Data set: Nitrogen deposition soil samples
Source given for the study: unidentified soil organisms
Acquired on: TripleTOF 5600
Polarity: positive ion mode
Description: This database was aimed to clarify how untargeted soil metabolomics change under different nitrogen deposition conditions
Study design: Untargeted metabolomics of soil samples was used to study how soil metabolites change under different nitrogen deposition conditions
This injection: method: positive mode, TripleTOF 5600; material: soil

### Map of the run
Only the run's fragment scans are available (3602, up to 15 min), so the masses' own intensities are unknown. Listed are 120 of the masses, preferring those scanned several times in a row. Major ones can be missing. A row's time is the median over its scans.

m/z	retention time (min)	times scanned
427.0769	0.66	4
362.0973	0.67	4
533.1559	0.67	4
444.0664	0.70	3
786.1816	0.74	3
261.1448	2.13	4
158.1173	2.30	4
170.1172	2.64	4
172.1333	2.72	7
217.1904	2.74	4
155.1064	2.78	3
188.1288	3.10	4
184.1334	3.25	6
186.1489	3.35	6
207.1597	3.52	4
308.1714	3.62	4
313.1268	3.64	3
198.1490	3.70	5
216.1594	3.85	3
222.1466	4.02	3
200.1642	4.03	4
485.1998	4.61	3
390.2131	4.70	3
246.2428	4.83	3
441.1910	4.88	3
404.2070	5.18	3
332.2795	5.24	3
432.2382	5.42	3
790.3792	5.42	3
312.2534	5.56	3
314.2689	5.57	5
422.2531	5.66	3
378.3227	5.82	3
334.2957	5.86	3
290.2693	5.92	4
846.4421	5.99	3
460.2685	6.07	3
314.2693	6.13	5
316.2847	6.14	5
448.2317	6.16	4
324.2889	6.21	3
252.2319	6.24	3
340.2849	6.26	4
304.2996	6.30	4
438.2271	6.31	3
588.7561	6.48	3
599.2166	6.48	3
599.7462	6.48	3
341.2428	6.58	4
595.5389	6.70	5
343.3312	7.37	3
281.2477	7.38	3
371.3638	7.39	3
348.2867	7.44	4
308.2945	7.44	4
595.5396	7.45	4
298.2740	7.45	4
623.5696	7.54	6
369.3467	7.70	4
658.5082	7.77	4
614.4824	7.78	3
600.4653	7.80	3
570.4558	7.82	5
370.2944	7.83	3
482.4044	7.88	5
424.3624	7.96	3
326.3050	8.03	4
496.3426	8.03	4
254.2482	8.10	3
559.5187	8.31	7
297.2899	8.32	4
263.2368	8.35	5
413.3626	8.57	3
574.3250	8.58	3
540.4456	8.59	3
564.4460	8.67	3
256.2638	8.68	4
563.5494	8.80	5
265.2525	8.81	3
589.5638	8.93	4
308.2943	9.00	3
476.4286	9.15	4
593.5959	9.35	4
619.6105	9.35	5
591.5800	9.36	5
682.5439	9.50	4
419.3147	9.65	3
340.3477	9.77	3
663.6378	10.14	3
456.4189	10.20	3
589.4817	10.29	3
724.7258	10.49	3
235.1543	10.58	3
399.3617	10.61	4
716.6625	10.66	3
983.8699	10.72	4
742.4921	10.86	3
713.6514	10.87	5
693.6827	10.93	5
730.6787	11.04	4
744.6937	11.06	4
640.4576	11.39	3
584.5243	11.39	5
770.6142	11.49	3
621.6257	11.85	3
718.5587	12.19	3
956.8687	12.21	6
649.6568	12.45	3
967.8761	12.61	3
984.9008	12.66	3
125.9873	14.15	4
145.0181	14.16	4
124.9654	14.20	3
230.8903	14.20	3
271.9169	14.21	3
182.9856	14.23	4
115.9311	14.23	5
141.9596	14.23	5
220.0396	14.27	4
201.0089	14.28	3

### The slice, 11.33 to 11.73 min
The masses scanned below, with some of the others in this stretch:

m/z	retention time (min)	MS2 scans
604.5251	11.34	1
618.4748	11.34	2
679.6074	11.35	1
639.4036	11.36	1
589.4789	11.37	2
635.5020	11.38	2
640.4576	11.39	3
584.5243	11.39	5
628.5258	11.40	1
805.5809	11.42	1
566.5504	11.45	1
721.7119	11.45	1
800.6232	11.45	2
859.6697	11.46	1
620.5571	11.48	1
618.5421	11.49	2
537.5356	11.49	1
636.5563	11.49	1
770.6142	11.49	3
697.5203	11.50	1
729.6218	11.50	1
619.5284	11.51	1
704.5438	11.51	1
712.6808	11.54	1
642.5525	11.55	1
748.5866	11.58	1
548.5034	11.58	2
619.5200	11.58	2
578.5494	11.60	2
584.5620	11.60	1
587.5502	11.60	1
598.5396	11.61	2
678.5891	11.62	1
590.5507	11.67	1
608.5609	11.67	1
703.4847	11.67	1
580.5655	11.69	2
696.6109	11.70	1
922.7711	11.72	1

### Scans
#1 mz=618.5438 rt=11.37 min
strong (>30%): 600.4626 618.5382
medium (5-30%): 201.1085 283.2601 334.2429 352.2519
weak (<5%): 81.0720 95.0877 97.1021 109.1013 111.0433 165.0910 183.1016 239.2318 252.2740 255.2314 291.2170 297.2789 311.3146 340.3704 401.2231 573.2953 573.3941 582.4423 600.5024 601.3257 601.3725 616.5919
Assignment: Fragments with one fitting formula: 109.1013 C8H13+, 97.1021 C7H13+.

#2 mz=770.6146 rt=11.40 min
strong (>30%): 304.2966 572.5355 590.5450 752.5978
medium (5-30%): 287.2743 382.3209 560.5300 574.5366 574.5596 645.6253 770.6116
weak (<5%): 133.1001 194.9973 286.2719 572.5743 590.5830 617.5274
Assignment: Tentatively the lipid HexCer 38:2;O3 (C44H83NO9, [M+H]+). Confidence 0.50.
Peak assignments: m/z 770.6116 C44H84NO9+ precursor; m/z 752.5978 C44H82NO8+ (H2O lost); m/z 590.5830 C39H76NO2+; m/z 574.5596 C38H72NO2+; m/z 572.5743 C39H74NO+; m/z 572.5355 C38H70NO2+; m/z 560.5300 C33H70NO5+; m/z 287.2743 C21H35+; m/z 286.2719 C17H36NO2+

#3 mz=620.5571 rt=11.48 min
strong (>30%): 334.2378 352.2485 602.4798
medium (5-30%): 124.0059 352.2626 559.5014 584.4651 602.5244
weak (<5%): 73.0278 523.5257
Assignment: Composition C37H75NNaO4+; not identified further. Another ion of the same compound would help confirm this.

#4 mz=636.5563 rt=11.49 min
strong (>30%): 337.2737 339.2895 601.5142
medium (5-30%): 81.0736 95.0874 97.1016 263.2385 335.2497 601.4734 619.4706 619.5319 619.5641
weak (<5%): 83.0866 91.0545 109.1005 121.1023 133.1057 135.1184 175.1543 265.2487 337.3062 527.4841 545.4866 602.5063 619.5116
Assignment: Lipid: DG 18:1_18:2 (C39H70O5, [M+NH4]+).
Peak assignments: m/z 619.5319 C39H71O5+ (NH3 lost); m/z 601.5142 C39H69O4+ (H2O + NH3 lost); m/z 339.2895 C21H39O3+; m/z 337.2737 C21H37O3+; m/z 263.2385 C18H31O+; m/z 97.1016 C7H13+

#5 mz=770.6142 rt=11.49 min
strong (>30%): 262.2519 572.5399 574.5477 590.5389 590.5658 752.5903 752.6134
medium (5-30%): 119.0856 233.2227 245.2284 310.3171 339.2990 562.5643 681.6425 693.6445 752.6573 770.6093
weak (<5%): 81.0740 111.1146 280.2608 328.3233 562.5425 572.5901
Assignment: Ion C44H84NO9+, likely [M+H]+ of C44H83NO9; structure open. Confidence 0.90. Class: Sphingolipids.
Peak assignments: m/z 770.6093 C44H84NO9+ precursor; m/z 590.5658 C42H72N+; m/z 590.5389 C34H72NO6+; m/z 572.5399 C38H70NO2+; m/z 262.2519 C18H32N+; m/z 245.2284 C18H29+; m/z 119.0856 C9H11+

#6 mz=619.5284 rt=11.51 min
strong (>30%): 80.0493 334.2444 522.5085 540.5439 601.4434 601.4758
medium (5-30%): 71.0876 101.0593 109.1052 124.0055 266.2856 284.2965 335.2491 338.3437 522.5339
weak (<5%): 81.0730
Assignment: Elutes with scan 4, and together they fit one molecule, C39H70O5, as [M+NH4]+ there and [M+H]+ here. That would make the ion C39H71O5+.

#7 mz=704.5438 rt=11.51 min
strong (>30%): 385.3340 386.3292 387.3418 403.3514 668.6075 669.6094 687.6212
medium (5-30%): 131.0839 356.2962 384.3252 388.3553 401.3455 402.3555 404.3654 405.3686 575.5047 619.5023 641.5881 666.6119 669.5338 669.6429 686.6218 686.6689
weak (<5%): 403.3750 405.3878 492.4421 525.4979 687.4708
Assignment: Best ion formula, uncertain: C40H75NNaO7+. Another ion of the same compound would help confirm this.

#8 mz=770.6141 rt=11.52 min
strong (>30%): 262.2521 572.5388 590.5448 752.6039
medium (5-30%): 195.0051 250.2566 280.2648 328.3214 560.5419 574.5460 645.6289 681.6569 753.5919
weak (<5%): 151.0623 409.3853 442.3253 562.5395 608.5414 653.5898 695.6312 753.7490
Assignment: Ion C44H84NO9+, likely [M+H]+ of C44H83NO9; structure open. Confidence 0.94.
Peak assignments: m/z 753.5919 C44H81O9+ (NH3 lost); m/z 752.6039 C44H82NO8+ (H2O lost); m/z 608.5414 C41H70NO2+; m/z 572.5388 C38H70NO2+; m/z 560.5419 C37H70NO2+; m/z 328.3214 C20H42NO2+; m/z 280.2648 C18H34NO+; m/z 262.2521 C18H32N+

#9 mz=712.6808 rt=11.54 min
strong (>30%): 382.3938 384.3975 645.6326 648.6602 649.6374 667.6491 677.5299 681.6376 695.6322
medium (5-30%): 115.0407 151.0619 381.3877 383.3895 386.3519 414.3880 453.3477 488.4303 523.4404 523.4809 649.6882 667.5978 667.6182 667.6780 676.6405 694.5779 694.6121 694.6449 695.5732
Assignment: Neutral losses: CH5N to 681.6376.

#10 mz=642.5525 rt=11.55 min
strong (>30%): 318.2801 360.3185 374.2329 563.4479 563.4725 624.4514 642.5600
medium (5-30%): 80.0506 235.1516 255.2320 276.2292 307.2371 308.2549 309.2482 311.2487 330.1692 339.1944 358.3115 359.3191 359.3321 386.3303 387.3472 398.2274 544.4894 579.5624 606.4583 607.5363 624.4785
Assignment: Fragments with one fitting formula: 80.0506 C5H6N+.

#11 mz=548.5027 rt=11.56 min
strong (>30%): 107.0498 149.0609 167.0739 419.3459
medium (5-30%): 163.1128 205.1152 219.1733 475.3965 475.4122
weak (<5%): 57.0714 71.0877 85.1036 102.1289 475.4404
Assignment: Composition C35H66NO3+; not identified further. Confidence 0.99.
Peak assignments: m/z 475.4122 C31H55O3+ (C4H11N lost); m/z 219.1733 C15H23O+; m/z 163.1128 C11H15O+; m/z 149.0609 C9H9O2+; m/z 107.0498 C7H7O+

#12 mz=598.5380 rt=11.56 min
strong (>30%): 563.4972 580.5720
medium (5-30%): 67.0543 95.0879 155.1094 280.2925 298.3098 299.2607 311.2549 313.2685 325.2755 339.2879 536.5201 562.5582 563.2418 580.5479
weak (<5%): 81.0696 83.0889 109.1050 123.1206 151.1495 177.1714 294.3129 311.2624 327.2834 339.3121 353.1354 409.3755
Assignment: Best ion formula, uncertain: C36H72NO5+. A better scan would help confirm this.

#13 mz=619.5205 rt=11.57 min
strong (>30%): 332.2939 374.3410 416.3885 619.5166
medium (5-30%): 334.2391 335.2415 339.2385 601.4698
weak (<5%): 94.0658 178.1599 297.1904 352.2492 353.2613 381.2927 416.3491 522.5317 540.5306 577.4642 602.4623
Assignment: Ion C41H67N2O2+, likely [M+H]+ of C41H66N2O2; structure open. Confidence 0.91. Class: Benzene and substituted derivatives.
Peak assignments: m/z 619.5166 C41H67N2O2+ precursor; m/z 416.3885 C28H50NO+; m/z 381.2927 C25H37N2O+; m/z 374.3410 C25H44NO+; m/z 332.2939 C22H38NO+; m/z 94.0658 C6H8N+
Ranked candidates for C41H66N2O2 [M+H]+: CCCCCCCCCCCCCCCC(=O)N(C(=O)Nc1c(C(C)C)cccc1C(C)C)c1c(C(C)C)cccc1C(C)C (in silico) 16%; other 84%

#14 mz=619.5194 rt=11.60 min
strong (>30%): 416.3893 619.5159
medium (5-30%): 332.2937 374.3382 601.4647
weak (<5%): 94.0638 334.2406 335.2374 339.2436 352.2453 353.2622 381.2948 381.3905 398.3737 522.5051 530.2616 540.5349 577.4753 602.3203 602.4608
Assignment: Ion C41H67N2O2+, likely [M+H]+ of C41H66N2O2; structure open. Confidence 0.91. Class: Benzene and substituted derivatives.
Peak assignments: m/z 619.5159 C41H67N2O2+ precursor; m/z 577.4753 C38H61N2O2+ (C3H6 lost); m/z 522.5051 C37H64N+ (C4H3NO2 lost); m/z 416.3893 C28H50NO+; m/z 339.2436 C22H31N2O+; m/z 335.2374 C24H31O+; m/z 332.2937 C22H38NO+
Ranked candidates for C41H66N2O2 [M+H]+: CCCCCCCCCCCCCCCC(=O)N(C(=O)Nc1c(C(C)C)cccc1C(C)C)c1c(C(C)C)cccc1C(C)C (in silico) 16%; other 84%

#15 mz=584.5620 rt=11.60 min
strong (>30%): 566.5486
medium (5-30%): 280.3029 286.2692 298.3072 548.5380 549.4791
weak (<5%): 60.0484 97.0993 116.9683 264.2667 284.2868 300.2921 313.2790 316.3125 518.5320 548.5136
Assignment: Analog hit: Cer 34:0;O2 | [M+H]+ | delta +44.0262 | +C2H4O. 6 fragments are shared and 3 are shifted. Formula C36H73NO4, [M+H]+. Treat the relationship as a lead only.
Peak assignments: m/z 566.5486 C36H72NO3+ (H2O lost); m/z 548.5380 C36H70NO2+ (2 H2O lost); m/z 280.3029 C19H38N+

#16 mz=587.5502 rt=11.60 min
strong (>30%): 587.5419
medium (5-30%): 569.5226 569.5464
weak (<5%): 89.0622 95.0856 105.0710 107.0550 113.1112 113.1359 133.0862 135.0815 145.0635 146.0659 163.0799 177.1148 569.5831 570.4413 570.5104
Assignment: Tentative formulas, best first: C38H71N2O2+, score 0.52. If right, neutral C38H70N2O2, [M+H]+. Under C38H71N2O2+: fragment formulas: 569.5464 C38H69N2O+, 145.0635 C10H9O+, 135.0815 C9H11O+, 105.0710 C8H9+, 95.0856 C7H11+.

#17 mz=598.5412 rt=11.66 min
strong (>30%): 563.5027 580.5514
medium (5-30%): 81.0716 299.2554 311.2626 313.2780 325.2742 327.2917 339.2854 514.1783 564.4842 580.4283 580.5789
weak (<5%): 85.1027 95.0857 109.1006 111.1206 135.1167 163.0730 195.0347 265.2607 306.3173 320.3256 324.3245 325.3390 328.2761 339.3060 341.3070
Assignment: Fragments are those of a diacylglycerol. Mass fits DG 33:1, C36H68O5, as [M+NH4]+.
Peak assignments: m/z 563.5027 C36H67O4+ (H2O + NH3 lost); m/z 327.2917 C20H39O3+; m/z 325.2742 C20H37O3+; m/z 299.2554 C18H35O3+; m/z 95.0857 C7H11+

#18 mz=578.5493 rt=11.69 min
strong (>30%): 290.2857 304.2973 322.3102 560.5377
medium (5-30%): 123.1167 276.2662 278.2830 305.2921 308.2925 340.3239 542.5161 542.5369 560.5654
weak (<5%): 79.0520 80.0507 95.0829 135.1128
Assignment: Ion C37H72NO3+, likely [M+H]+ of C37H71NO3; structure open. Confidence 0.95.
Peak assignments: m/z 560.5377 C37H70NO2+ (H2O lost); m/z 340.3239 C21H42NO2+; m/z 322.3102 C21H40NO+; m/z 308.2925 C20H38NO+; m/z 304.2973 C21H38N+; m/z 290.2857 C20H36N+; m/z 278.2830 C19H36N+; m/z 276.2662 C19H34N+; m/z 123.1167 C9H15+

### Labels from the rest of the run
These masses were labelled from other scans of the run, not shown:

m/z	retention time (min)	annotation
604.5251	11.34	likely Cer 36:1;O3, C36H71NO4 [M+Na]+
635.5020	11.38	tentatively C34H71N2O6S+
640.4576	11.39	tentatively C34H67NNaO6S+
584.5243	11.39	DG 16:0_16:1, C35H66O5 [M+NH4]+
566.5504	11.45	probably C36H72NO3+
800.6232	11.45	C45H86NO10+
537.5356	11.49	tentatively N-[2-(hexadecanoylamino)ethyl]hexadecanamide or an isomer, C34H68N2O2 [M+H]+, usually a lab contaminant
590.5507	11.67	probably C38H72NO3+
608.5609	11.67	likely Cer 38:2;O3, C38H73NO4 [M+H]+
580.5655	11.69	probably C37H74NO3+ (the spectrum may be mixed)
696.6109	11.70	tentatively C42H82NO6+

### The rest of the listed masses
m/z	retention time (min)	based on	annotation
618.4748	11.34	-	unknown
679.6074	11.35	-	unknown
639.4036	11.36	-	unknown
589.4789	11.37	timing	probably [M+Na]+ of the molecule that gives 584.5243 (DG 16:0_16:1)
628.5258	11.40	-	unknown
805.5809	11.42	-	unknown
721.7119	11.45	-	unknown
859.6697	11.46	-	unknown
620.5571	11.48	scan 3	probably C37H75NNaO4+
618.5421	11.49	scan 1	unknown
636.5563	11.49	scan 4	DG 18:1_18:2, C39H70O5 [M+NH4]+
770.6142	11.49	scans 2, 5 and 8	tentatively HexCer 38:2;O3, C44H83NO9 [M+H]+
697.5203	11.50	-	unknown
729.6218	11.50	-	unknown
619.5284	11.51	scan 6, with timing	probably [M+H]+ of the molecule that gives 636.5563 (DG 18:1_18:2)
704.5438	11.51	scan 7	tentatively C40H75NNaO7+
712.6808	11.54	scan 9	unknown
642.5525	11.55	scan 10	unknown
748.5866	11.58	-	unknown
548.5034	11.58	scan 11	C35H66NO3+
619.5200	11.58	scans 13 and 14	probably C41H66N2O2 [M+H]+
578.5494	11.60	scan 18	probably C37H71NO3 [M+H]+
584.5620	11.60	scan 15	probably C36H73NO4 [M+H]+
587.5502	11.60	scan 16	unknown
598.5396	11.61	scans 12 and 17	DG 33:1, C36H68O5 [M+NH4]+
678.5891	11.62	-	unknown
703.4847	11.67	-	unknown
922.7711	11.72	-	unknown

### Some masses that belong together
- At 11.39 min, 2 masses probably come from one molecule, DG 16:0_16:1 (C35H66O5): 584.5243 [M+NH4]+ and 589.4789 [M+Na]+.
- At 11.49 min, 2 masses probably come from one molecule, DG 18:1_18:2 (C39H70O5): 636.5563 [M+NH4]+ and 619.5284 [M+H]+.